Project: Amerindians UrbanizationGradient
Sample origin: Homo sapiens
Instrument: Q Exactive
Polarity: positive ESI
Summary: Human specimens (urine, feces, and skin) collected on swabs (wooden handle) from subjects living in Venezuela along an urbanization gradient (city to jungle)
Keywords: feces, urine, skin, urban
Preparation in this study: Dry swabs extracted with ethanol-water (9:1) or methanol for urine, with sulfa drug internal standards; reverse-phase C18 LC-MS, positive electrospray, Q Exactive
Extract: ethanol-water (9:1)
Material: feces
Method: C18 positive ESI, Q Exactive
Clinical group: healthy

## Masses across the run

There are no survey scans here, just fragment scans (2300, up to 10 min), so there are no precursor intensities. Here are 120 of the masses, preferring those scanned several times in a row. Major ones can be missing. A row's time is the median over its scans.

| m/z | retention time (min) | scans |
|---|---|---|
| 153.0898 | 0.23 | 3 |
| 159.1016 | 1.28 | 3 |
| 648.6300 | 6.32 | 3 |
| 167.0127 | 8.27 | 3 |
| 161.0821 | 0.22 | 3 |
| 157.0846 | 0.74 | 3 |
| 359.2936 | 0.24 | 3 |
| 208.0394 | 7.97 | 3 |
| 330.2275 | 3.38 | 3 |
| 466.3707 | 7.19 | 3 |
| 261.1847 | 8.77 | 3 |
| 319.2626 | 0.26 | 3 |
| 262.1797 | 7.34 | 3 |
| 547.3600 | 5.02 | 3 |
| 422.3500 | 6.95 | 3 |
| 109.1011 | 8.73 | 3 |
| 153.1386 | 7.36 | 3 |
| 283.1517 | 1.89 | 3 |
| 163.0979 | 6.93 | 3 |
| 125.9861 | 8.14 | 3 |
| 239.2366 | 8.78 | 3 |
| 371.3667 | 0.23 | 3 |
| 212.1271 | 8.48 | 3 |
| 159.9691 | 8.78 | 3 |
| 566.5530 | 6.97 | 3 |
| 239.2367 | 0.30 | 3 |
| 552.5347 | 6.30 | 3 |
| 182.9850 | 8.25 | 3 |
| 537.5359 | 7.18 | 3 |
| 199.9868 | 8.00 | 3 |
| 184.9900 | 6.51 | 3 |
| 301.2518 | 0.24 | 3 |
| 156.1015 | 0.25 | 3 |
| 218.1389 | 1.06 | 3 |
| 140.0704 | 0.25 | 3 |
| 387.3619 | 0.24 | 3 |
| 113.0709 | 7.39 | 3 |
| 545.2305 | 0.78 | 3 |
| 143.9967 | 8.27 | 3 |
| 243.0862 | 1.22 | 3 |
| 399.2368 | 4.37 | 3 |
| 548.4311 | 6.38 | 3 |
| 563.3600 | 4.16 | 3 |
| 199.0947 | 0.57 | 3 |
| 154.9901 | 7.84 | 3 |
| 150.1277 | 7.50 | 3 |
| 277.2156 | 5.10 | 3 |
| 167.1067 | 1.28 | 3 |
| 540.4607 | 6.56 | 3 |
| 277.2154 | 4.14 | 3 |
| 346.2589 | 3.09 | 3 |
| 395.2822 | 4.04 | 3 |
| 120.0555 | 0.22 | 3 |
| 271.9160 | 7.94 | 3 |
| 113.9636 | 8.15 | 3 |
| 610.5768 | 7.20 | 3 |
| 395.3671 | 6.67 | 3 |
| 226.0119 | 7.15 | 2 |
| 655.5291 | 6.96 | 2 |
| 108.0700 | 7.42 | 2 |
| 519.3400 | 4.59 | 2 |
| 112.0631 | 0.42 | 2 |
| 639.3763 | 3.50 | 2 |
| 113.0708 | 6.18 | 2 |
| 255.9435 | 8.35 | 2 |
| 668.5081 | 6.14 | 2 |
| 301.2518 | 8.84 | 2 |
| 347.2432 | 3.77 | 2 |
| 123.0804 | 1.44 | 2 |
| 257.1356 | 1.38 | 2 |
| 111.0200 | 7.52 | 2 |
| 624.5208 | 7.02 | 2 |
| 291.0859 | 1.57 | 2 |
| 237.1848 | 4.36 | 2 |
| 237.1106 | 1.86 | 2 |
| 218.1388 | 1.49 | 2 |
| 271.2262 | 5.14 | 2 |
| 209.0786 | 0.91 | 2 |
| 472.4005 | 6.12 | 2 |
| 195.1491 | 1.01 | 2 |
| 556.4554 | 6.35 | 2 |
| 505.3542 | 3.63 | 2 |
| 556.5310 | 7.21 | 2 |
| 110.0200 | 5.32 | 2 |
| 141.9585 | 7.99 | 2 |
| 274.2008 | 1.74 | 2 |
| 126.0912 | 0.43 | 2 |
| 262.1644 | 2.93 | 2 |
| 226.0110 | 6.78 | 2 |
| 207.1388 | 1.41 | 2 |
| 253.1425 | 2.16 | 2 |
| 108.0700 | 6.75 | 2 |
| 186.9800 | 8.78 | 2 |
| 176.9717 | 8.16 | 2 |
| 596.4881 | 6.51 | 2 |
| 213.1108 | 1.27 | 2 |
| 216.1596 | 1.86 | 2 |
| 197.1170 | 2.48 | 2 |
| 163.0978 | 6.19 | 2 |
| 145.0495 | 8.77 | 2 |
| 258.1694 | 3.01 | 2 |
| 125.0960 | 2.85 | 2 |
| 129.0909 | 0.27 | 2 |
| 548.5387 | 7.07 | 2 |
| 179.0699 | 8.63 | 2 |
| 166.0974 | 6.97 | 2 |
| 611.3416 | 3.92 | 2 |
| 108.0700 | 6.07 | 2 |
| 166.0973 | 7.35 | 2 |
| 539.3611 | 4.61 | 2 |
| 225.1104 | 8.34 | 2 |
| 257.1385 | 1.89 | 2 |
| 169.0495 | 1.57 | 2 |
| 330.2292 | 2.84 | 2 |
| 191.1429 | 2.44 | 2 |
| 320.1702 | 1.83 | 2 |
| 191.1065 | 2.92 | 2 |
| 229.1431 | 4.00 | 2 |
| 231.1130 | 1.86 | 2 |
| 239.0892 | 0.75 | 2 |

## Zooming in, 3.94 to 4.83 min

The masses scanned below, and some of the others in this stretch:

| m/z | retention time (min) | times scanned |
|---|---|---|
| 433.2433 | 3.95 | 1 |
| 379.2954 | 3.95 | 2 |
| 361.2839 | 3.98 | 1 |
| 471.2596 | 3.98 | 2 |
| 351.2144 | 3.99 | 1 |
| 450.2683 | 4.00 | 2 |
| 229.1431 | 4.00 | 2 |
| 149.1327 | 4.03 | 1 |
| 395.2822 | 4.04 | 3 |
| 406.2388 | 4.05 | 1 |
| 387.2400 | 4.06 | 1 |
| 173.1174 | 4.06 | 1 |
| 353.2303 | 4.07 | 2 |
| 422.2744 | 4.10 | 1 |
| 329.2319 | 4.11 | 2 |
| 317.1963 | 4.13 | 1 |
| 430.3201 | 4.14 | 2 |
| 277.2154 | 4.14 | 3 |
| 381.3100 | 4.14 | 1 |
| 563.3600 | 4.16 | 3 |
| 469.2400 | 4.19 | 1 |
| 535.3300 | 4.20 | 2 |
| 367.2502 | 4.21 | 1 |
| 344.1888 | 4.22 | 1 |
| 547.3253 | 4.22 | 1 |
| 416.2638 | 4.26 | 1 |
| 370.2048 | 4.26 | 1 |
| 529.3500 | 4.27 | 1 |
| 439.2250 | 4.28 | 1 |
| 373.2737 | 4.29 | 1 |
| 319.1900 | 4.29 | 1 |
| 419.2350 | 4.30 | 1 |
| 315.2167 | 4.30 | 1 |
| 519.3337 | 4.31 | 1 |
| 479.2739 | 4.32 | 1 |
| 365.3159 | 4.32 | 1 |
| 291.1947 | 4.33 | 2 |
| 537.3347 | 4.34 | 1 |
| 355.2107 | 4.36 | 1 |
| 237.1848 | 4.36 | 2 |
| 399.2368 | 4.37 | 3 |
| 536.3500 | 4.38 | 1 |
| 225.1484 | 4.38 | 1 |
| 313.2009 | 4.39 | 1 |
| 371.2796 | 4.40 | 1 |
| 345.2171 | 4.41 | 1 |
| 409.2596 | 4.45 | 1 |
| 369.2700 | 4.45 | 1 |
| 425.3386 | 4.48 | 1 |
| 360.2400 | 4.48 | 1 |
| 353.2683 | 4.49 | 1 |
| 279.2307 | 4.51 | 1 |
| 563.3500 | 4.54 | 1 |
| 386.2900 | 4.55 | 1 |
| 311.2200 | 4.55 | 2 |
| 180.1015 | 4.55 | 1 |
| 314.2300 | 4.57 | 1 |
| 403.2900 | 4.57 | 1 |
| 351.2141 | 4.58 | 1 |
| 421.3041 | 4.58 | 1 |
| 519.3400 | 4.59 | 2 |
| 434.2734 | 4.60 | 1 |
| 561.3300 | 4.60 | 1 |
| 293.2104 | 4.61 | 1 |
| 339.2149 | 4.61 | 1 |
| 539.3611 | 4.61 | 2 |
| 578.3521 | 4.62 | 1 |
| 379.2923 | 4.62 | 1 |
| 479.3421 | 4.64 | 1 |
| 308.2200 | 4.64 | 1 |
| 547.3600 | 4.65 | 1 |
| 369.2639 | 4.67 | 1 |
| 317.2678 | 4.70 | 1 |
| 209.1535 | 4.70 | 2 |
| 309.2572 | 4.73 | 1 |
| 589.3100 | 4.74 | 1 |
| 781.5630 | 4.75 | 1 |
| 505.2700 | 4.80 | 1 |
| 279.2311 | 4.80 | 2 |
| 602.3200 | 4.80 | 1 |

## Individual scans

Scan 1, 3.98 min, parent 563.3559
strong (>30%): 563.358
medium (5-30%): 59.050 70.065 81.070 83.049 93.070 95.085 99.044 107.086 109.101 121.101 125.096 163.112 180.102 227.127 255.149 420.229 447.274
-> By mass alone: 109.101 C8H13+, 107.086 C8H11+, 95.085 C7H11+, 93.070 C7H9+, 83.049 C5H7O+, 81.070 C6H9+, 70.065 C4H8N+, 59.050 C3H7O+. Often a marker: 70.065 (proline immonium); isomers are possible. Formula: undetermined. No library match.

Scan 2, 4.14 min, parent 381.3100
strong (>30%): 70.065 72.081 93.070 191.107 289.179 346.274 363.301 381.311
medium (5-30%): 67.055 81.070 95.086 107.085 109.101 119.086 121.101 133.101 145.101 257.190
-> Best ion formula, uncertain: C22H41N2O3+.
Assigned peaks:
- 67.055 = C5H7+
- 70.065 = C4H8N+
- 72.081 = C4H10N+
- 81.070 = C6H9+
- 93.070 = C7H9+
- 95.086 = C7H11+
- 107.085 = C8H11+
- 109.101 = C8H13+
- 119.086 = C9H11+
- 145.101 = C11H13+
- 191.107 = C12H15O2+
- 346.274 = C22H36NO2+ (H2O + NH3 lost)
- 363.301 = C22H39N2O2+ (H2O lost)
- 381.311 = C22H41N2O3+ precursor

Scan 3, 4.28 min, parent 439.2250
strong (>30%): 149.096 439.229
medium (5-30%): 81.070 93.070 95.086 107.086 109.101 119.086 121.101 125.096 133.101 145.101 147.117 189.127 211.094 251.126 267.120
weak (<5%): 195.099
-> By mass alone: 147.117 C11H15+, 145.101 C11H13+, 119.086 C9H11+, 109.101 C8H13+, 107.086 C8H11+, 95.086 C7H11+, 93.070 C7H9+, 81.070 C6H9+. Formula: undetermined. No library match.

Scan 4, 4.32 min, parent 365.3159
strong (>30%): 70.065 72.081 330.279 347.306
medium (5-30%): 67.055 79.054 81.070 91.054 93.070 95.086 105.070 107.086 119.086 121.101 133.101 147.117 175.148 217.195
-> A weak lead: FA 18:3;O amide of putrescine, C22H40N2O2, [M+H]+.
Assigned peaks:
- 67.055 = C5H7+
- 70.065 = C4H8N+
- 72.081 = C4H10N+
- 79.054 = C6H7+
- 81.070 = C6H9+
- 91.054 = C7H7+
- 93.070 = C7H9+
- 95.086 = C7H11+
- 105.070 = C8H9+
- 107.086 = C8H11+
- 119.086 = C9H11+
- 147.117 = C11H15+
- 175.148 = C13H19+
- 217.195 = C16H25+
- 330.279 = C22H36NO+ (H2O + NH3 lost)
- 347.306 = C22H39N2O+ (H2O lost)

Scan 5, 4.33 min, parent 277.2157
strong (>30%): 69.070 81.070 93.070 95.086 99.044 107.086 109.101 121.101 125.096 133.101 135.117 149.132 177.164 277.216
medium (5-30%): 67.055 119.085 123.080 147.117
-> Composition C18H29O2+; not identified further. Class: Prenol lipids.
Assigned peaks:
- 67.055 = C5H7+
- 69.070 = C5H9+
- 81.070 = C6H9+
- 93.070 = C7H9+
- 95.086 = C7H11+
- 99.044 = C5H7O2+
- 107.086 = C8H11+
- 109.101 = C8H13+
- 119.085 = C9H11+
- 135.117 = C10H15+
- 147.117 = C11H15+
- 149.132 = C11H17+
- 177.164 = C13H21+
- 277.216 = C18H29O2+ precursor

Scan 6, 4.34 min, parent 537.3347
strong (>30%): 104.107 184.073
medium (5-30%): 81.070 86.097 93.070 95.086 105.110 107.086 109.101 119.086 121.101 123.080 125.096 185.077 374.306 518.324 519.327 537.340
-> By mass alone: 119.086 C9H11+, 109.101 C8H13+, 107.086 C8H11+, 104.107 C5H14NO+, 95.086 C7H11+, 93.070 C7H9+, 86.097 C5H12N+, 81.070 C6H9+. Often a marker: 104.107 (choline); isomers are possible. Formula candidates: C29H49N2O5S+, score 0.43. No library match.

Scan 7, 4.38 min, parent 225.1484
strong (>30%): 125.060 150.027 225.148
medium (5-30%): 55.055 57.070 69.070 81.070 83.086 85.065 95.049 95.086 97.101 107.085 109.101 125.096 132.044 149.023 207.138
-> Composition C13H21O3+; not identified further.
Assigned peaks:
- 55.055 = C4H7+
- 57.070 = C4H9+
- 69.070 = C5H9+
- 81.070 = C6H9+
- 83.086 = C6H11+
- 85.065 = C5H9O+
- 95.049 = C6H7O+
- 95.086 = C7H11+
- 97.101 = C7H13+
- 107.085 = C8H11+
- 109.101 = C8H13+
- 125.060 = C7H9O2+
- 207.138 = C13H19O2+ (H2O lost)
- 225.148 = C13H21O3+ precursor

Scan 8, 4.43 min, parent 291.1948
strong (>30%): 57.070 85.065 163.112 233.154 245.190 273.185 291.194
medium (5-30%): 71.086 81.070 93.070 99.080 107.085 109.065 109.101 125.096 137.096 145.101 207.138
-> Composition C18H27O3+; not identified further.
Assigned peaks:
- 57.070 = C4H9+
- 71.086 = C5H11+
- 81.070 = C6H9+
- 85.065 = C5H9O+
- 93.070 = C7H9+
- 99.080 = C6H11O+
- 107.085 = C8H11+
- 109.065 = C7H9O+
- 109.101 = C8H13+
- 137.096 = C9H13O+
- 145.101 = C11H13+
- 163.112 = C11H15O+
- 207.138 = C13H19O2+ (C5H8O lost)
- 233.154 = C15H21O2+ (C3H6O lost)
- 245.190 = C17H25O+ (CH2O2 lost)
- 273.185 = C18H25O2+ (H2O lost)
- 291.194 = C18H27O3+ precursor

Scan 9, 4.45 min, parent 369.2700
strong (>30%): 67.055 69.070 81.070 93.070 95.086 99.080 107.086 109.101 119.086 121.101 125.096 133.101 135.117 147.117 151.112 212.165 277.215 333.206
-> By mass alone: 147.117 C11H15+, 135.117 C10H15+, 119.086 C9H11+, 109.101 C8H13+, 107.086 C8H11+, 95.086 C7H11+, 93.070 C7H9+, 81.070 C6H9+, 69.070 C5H9+, 67.055 C5H7+. Formula: undetermined. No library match.

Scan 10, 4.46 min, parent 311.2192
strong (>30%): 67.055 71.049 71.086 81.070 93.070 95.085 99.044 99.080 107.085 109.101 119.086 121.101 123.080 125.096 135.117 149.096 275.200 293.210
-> The ion is best explained as C18H31O4+.
Assigned peaks:
- 67.055 = C5H7+
- 71.049 = C4H7O+
- 71.086 = C5H11+
- 81.070 = C6H9+
- 93.070 = C7H9+
- 95.085 = C7H11+
- 99.044 = C5H7O2+
- 99.080 = C6H11O+
- 107.085 = C8H11+
- 109.101 = C8H13+
- 119.086 = C9H11+
- 135.117 = C10H15+
- 149.096 = C10H13O+
- 275.200 = C18H27O2+ (2 H2O lost)
- 293.210 = C18H29O3+ (H2O lost)

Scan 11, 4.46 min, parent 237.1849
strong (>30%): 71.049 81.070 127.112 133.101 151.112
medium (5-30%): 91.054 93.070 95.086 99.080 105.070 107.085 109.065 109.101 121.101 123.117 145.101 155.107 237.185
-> Composition C15H25O2+; not identified further.
Assigned peaks:
- 71.049 = C4H7O+
- 81.070 = C6H9+
- 91.054 = C7H7+
- 93.070 = C7H9+
- 95.086 = C7H11+
- 99.080 = C6H11O+
- 105.070 = C8H9+
- 107.085 = C8H11+
- 109.065 = C7H9O+
- 109.101 = C8H13+
- 123.117 = C9H15+
- 127.112 = C8H15O+
- 151.112 = C10H15O+ (C5H10O lost)
- 155.107 = C9H15O2+ (C6H10 lost)
- 237.185 = C15H25O2+ precursor

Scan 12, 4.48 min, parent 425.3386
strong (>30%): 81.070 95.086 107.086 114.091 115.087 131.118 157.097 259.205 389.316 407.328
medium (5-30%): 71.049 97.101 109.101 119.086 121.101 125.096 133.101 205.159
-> Best ion formula, uncertain: C24H45N2O4+.
Assigned peaks:
- 71.049 = C4H7O+
- 81.070 = C6H9+
- 95.086 = C7H11+
- 97.101 = C7H13+
- 107.086 = C8H11+
- 109.101 = C8H13+
- 114.091 = C6H12NO+
- 115.087 = C5H11N2O+
- 119.086 = C9H11+
- 131.118 = C6H15N2O+
- 157.097 = C7H13N2O2+
- 205.159 = C14H21O+
- 389.316 = C24H41N2O2+ (2 H2O lost)
- 407.328 = C24H43N2O3+ (H2O lost)

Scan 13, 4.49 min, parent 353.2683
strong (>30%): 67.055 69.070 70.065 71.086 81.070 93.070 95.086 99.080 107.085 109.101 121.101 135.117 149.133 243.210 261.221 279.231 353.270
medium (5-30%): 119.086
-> By mass alone: 149.133 C11H17+, 135.117 C10H15+, 119.086 C9H11+, 109.101 C8H13+, 107.085 C8H11+, 95.086 C7H11+, 93.070 C7H9+, 81.070 C6H9+, 71.086 C5H11+, 70.065 C4H8N+, 69.070 C5H9+, 67.055 C5H7+. Often a marker: 70.065 (proline immonium); isomers are possible. Formula: undetermined. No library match.

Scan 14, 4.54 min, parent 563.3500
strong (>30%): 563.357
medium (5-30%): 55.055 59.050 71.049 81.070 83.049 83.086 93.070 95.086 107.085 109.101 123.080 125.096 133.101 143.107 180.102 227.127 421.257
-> By mass alone: 109.101 C8H13+, 107.085 C8H11+, 95.086 C7H11+, 93.070 C7H9+, 83.086 C6H11+, 81.070 C6H9+, 71.049 C4H7O+, 59.050 C3H7O+, 55.055 C4H7+. Formula: undetermined. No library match.

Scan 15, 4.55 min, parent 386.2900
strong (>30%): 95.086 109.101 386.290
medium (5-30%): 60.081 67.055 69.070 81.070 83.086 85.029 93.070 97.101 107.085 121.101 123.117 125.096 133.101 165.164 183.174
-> Ion C21H40NO5+, likely [M+H]+ of C21H39NO5; structure open.
Assigned peaks:
- 60.081 = C3H10N+
- 67.055 = C5H7+
- 69.070 = C5H9+
- 81.070 = C6H9+
- 83.086 = C6H11+
- 85.029 = C4H5O2+
- 93.070 = C7H9+
- 95.086 = C7H11+
- 97.101 = C7H13+
- 107.085 = C8H11+
- 109.101 = C8H13+
- 123.117 = C9H15+
- 165.164 = C12H21+
- 183.174 = C12H23O+
- 386.290 = C21H40NO5+ precursor

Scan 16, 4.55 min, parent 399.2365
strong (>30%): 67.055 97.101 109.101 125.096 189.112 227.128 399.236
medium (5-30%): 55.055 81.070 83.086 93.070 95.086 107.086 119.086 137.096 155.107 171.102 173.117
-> Ion C21H35O7+, likely [M+H]+ of C21H34O7; structure open.
Assigned peaks:
- 55.055 = C4H7+
- 67.055 = C5H7+
- 81.070 = C6H9+
- 83.086 = C6H11+
- 93.070 = C7H9+
- 95.086 = C7H11+
- 97.101 = C7H13+
- 107.086 = C8H11+
- 109.101 = C8H13+
- 119.086 = C9H11+
- 137.096 = C9H13O+
- 155.107 = C9H15O2+
- 171.102 = C9H15O3+
- 173.117 = C9H17O3+
- 189.112 = C9H17O4+
- 227.128 = C12H19O4+
- 399.236 = C21H35O7+ precursor

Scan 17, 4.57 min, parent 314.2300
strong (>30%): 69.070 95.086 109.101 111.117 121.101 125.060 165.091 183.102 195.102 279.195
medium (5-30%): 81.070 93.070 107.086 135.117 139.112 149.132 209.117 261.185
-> Best ion formula, uncertain: C17H32NO4+.
Assigned peaks:
- 69.070 = C5H9+
- 81.070 = C6H9+
- 93.070 = C7H9+
- 95.086 = C7H11+
- 107.086 = C8H11+
- 109.101 = C8H13+
- 111.117 = C8H15+
- 125.060 = C7H9O2+
- 135.117 = C10H15+
- 139.112 = C9H15O+
- 149.132 = C11H17+
- 165.091 = C10H13O2+
- 183.102 = C10H15O3+
- 261.185 = C17H25O2+ (2 H2O + NH3 lost)
- 279.195 = C17H27O3+ (H2O + NH3 lost)

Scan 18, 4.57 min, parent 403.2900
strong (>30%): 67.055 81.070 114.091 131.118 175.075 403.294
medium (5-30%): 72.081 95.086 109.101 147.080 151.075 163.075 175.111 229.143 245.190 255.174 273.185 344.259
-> By mass alone: 109.101 C8H13+, 95.086 C7H11+, 81.070 C6H9+, 72.081 C4H10N+, 67.055 C5H7+. Formula candidates: C19H39N4O5+, score 0.09. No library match.

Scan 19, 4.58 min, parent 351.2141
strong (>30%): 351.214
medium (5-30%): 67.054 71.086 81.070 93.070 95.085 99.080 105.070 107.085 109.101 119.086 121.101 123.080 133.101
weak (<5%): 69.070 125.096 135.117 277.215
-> Mass differences fit C2H2O3 to 277.215. By mass alone: 135.117 C10H15+, 119.086 C9H11+, 109.101 C8H13+, 107.085 C8H11+, 105.070 C8H9+, 95.085 C7H11+, 93.070 C7H9+, 81.070 C6H9+, 71.086 C5H11+, 69.070 C5H9+, 67.054 C5H7+. Formula: undetermined. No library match.

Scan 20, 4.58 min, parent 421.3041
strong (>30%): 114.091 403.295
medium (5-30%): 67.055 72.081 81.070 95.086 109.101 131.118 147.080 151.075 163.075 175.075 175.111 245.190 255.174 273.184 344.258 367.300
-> Ion C24H41N2O4+, likely [M+H]+ of C24H40N2O4; structure open.
Assigned peaks:
- 67.055 = C5H7+
- 72.081 = C4H10N+
- 81.070 = C6H9+
- 95.086 = C7H11+
- 109.101 = C8H13+
- 114.091 = C6H12NO+
- 131.118 = C6H15N2O+
- 147.080 = C10H11O+
- 151.075 = C9H11O2+
- 163.075 = C10H11O2+
- 175.075 = C11H11O2+
- 175.111 = C12H15O+
- 245.190 = C17H25O+
- 273.184 = C18H25O2+
- 344.258 = C22H34NO2+ (C2H7NO2 lost)
- 403.295 = C24H39N2O3+ (H2O lost)

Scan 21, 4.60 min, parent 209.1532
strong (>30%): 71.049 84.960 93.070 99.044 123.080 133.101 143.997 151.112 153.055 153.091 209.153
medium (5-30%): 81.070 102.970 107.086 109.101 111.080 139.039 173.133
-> Ion C13H21O2+, likely [M+H]+ of C13H20O2; structure open.
Assigned peaks:
- 71.049 = C4H7O+
- 81.070 = C6H9+
- 93.070 = C7H9+
- 99.044 = C5H7O2+
- 107.086 = C8H11+
- 109.101 = C8H13+
- 111.080 = C7H11O+ (C6H10O lost)
- 151.112 = C10H15O+ (C3H6O lost)
- 153.091 = C9H13O2+ (C4H8 lost)
- 173.133 = C13H17+ (2 H2O lost)
- 209.153 = C13H21O2+ precursor
Chance of each structure for C13H20O2 [M+H]+:
- 0.10 CC(=O)C=CC12OC1(C)CCCC2(C)C
- 0.06 CC(=O)C=CC1C(C)=CC(O)CC1(C)C
- 0.84 not listed

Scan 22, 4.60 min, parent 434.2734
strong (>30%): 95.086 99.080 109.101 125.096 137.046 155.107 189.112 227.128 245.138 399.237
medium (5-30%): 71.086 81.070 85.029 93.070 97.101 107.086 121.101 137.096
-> Best ion formula, uncertain: C21H40NO8+.
Assigned peaks:
- 71.086 = C5H11+
- 81.070 = C6H9+
- 85.029 = C4H5O2+
- 93.070 = C7H9+
- 95.086 = C7H11+
- 97.101 = C7H13+
- 99.080 = C6H11O+
- 107.086 = C8H11+
- 109.101 = C8H13+
- 137.096 = C9H13O+
- 155.107 = C9H15O2+
- 189.112 = C9H17O4+
- 227.128 = C12H19O4+
- 245.138 = C12H21O5+
- 399.237 = C21H35O7+ (H2O + NH3 lost)

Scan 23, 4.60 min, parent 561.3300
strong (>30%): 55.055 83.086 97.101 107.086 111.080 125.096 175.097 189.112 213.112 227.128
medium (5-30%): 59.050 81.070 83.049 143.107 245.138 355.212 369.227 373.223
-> By mass alone: 107.086 C8H11+, 97.101 C7H13+, 83.086 C6H11+, 81.070 C6H9+, 59.050 C3H7O+, 55.055 C4H7+. Formula candidates: C28H49O11+, score 0.36; C34H45N2O5+, score 0.11. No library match.

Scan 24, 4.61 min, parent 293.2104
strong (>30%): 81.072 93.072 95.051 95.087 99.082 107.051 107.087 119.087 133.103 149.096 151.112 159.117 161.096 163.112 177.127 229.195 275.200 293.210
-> Composition C18H29O3+; not identified further. This scan alone may not settle the call. Some main peaks are unassigned, so the spectrum may be mixed.

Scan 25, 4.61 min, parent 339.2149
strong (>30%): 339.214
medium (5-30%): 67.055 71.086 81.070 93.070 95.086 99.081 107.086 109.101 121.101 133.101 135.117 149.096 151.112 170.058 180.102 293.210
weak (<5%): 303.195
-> Best ion formula, uncertain: C19H31O5+. This scan alone may not settle the call.
Assigned peaks:
- 67.055 = C5H7+
- 71.086 = C5H11+
- 81.070 = C6H9+
- 93.070 = C7H9+
- 95.086 = C7H11+
- 99.081 = C6H11O+
- 107.086 = C8H11+
- 109.101 = C8H13+
- 135.117 = C10H15+
- 149.096 = C10H13O+
- 151.112 = C10H15O+
- 170.058 = C8H10O4+•
- 293.210 = C18H29O3+ (CH2O2 lost)
- 303.195 = C19H27O3+ (2 H2O lost)
- 339.214 = C19H31O5+ precursor

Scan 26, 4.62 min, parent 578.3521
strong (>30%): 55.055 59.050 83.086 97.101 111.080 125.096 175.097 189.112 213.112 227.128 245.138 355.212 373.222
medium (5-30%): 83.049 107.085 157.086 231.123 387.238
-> Best ion formula, uncertain: C28H52NO11+.
Assigned peaks:
- 55.055 = C4H7+
- 59.050 = C3H7O+
- 83.049 = C5H7O+
- 83.086 = C6H11+
- 97.101 = C7H13+
- 107.085 = C8H11+
- 111.080 = C7H11O+
- 157.086 = C8H13O3+
- 175.097 = C8H15O4+
- 189.112 = C9H17O4+
- 213.112 = C11H17O4+
- 227.128 = C12H19O4+
- 231.123 = C11H19O5+
- 245.138 = C12H21O5+
- 355.212 = C19H31O6+
- 373.222 = C19H33O7+
- 387.238 = C20H35O7+

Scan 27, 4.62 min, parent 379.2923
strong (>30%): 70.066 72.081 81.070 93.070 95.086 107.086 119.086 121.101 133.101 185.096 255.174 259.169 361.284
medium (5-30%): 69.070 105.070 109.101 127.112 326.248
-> Ion C22H39N2O3+, likely [M+H]+ of C22H38N2O3; structure open.
Assigned peaks:
- 69.070 = C5H9+
- 70.066 = C4H8N+
- 72.081 = C4H10N+
- 81.070 = C6H9+
- 93.070 = C7H9+
- 95.086 = C7H11+
- 105.070 = C8H9+
- 107.086 = C8H11+
- 109.101 = C8H13+
- 119.086 = C9H11+
- 127.112 = C8H15O+
- 185.096 = C13H13O+
- 326.248 = C22H32NO+ (2 H2O + NH3 lost)
- 361.284 = C22H37N2O2+ (H2O lost)

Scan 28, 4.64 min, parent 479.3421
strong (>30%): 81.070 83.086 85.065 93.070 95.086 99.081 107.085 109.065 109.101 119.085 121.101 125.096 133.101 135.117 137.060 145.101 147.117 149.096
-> By mass alone: 147.117 C11H15+, 145.101 C11H13+, 135.117 C10H15+, 119.085 C9H11+, 109.101 C8H13+, 107.085 C8H11+, 95.086 C7H11+, 93.070 C7H9+, 83.086 C6H11+, 81.070 C6H9+. Formula: undetermined. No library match.

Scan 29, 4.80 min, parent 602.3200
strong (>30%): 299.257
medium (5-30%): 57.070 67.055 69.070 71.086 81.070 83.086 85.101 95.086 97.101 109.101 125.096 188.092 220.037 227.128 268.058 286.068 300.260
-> By mass alone: 109.101 C8H13+, 97.101 C7H13+, 95.086 C7H11+, 85.101 C6H13+, 83.086 C6H11+, 81.070 C6H9+, 71.086 C5H11+, 69.070 C5H9+, 67.055 C5H7+, 57.070 C4H9+. Formula: undetermined. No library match.

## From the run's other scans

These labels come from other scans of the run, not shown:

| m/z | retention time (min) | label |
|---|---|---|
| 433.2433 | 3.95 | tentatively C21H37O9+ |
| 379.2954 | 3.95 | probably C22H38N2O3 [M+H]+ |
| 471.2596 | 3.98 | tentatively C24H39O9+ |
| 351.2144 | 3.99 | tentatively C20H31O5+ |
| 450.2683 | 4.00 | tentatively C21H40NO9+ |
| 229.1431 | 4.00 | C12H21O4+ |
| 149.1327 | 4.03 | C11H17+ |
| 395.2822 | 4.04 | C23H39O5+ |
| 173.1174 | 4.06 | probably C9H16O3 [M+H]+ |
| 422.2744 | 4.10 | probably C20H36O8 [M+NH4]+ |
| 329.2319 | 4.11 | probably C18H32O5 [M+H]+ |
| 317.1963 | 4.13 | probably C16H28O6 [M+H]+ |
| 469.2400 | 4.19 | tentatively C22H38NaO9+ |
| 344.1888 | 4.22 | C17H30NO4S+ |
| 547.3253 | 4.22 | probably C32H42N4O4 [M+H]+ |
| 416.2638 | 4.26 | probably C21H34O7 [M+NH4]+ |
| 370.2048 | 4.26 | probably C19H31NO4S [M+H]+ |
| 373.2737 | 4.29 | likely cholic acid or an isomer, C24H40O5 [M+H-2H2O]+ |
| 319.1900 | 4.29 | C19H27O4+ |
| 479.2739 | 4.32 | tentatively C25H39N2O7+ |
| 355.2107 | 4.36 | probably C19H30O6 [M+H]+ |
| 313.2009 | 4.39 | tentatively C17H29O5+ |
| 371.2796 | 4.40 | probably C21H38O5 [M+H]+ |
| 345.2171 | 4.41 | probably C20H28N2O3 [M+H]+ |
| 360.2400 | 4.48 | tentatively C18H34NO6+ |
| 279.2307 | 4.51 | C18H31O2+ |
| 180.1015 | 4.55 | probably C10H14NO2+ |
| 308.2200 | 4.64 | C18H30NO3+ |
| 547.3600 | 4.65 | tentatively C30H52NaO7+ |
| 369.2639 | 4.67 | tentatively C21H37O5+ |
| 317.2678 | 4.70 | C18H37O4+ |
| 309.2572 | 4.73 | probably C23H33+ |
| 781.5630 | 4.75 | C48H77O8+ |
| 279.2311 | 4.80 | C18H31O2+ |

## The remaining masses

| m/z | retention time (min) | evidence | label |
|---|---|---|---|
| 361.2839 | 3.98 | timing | probably [M+H-H2O]+ of the molecule that gives 379.2954 (C22H38N2O3) |
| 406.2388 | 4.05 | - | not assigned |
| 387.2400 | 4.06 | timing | probably [M+H-H2O]+ of the molecule that gives 422.2744 (C20H36O8) |
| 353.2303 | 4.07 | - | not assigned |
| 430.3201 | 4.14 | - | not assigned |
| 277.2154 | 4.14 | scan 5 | C18H29O2+ |
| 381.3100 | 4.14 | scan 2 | tentatively C22H41N2O3+ |
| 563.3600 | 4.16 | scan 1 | not assigned |
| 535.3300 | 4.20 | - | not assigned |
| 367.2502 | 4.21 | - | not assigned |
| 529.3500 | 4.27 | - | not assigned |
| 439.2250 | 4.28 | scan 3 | not assigned |
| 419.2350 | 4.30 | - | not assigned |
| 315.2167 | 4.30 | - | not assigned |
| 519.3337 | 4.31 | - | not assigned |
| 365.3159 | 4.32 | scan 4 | tentatively FA 18:3;O amide of putrescine, C22H40N2O2 [M+H]+ |
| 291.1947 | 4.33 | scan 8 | C18H27O3+ |
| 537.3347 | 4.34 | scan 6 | not assigned |
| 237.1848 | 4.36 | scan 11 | C15H25O2+ |
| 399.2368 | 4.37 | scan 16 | probably C21H34O7 [M+H]+ |
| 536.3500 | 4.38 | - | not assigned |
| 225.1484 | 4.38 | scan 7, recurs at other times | C13H21O3+ (perhaps background, or a peak's tail) |
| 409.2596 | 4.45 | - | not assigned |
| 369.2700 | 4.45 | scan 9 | not assigned |
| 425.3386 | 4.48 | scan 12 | tentatively C24H45N2O4+ |
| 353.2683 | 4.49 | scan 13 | not assigned |
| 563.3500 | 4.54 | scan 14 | not assigned |
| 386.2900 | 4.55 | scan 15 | probably C21H39NO5 [M+H]+ |
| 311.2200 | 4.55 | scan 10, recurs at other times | C18H31O4+ (perhaps background, or a peak's tail) |
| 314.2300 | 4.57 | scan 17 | tentatively C17H32NO4+ |
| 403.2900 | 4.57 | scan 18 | not assigned |
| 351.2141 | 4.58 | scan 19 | not assigned |
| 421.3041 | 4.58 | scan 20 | probably C24H40N2O4 [M+H]+ |
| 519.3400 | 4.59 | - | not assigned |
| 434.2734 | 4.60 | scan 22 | tentatively C21H40NO8+ |
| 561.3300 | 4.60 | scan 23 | not assigned |
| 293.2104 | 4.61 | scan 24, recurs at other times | probably C18H29O3+ (the spectrum may be mixed) (perhaps background, or a peak's tail) |
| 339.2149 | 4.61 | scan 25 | tentatively C19H31O5+ |
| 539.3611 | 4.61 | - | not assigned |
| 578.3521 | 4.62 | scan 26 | tentatively C28H52NO11+ |
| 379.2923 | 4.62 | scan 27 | probably C22H38N2O3 [M+H]+ |
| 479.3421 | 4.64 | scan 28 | not assigned |
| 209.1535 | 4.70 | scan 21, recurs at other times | probably C13H20O2 [M+H]+ (perhaps background, or a peak's tail) |
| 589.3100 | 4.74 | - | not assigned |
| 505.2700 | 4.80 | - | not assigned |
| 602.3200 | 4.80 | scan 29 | not assigned |

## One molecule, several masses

- At 3.95 min, 2 masses probably come from one molecule, C22H38N2O3: 379.2954 [M+H]+ and 361.2839 [M+H-H2O]+.
- At 4.10 min, 2 masses probably come from one molecule, C20H36O8: 422.2744 [M+NH4]+ and 387.2400 [M+H-H2O]+.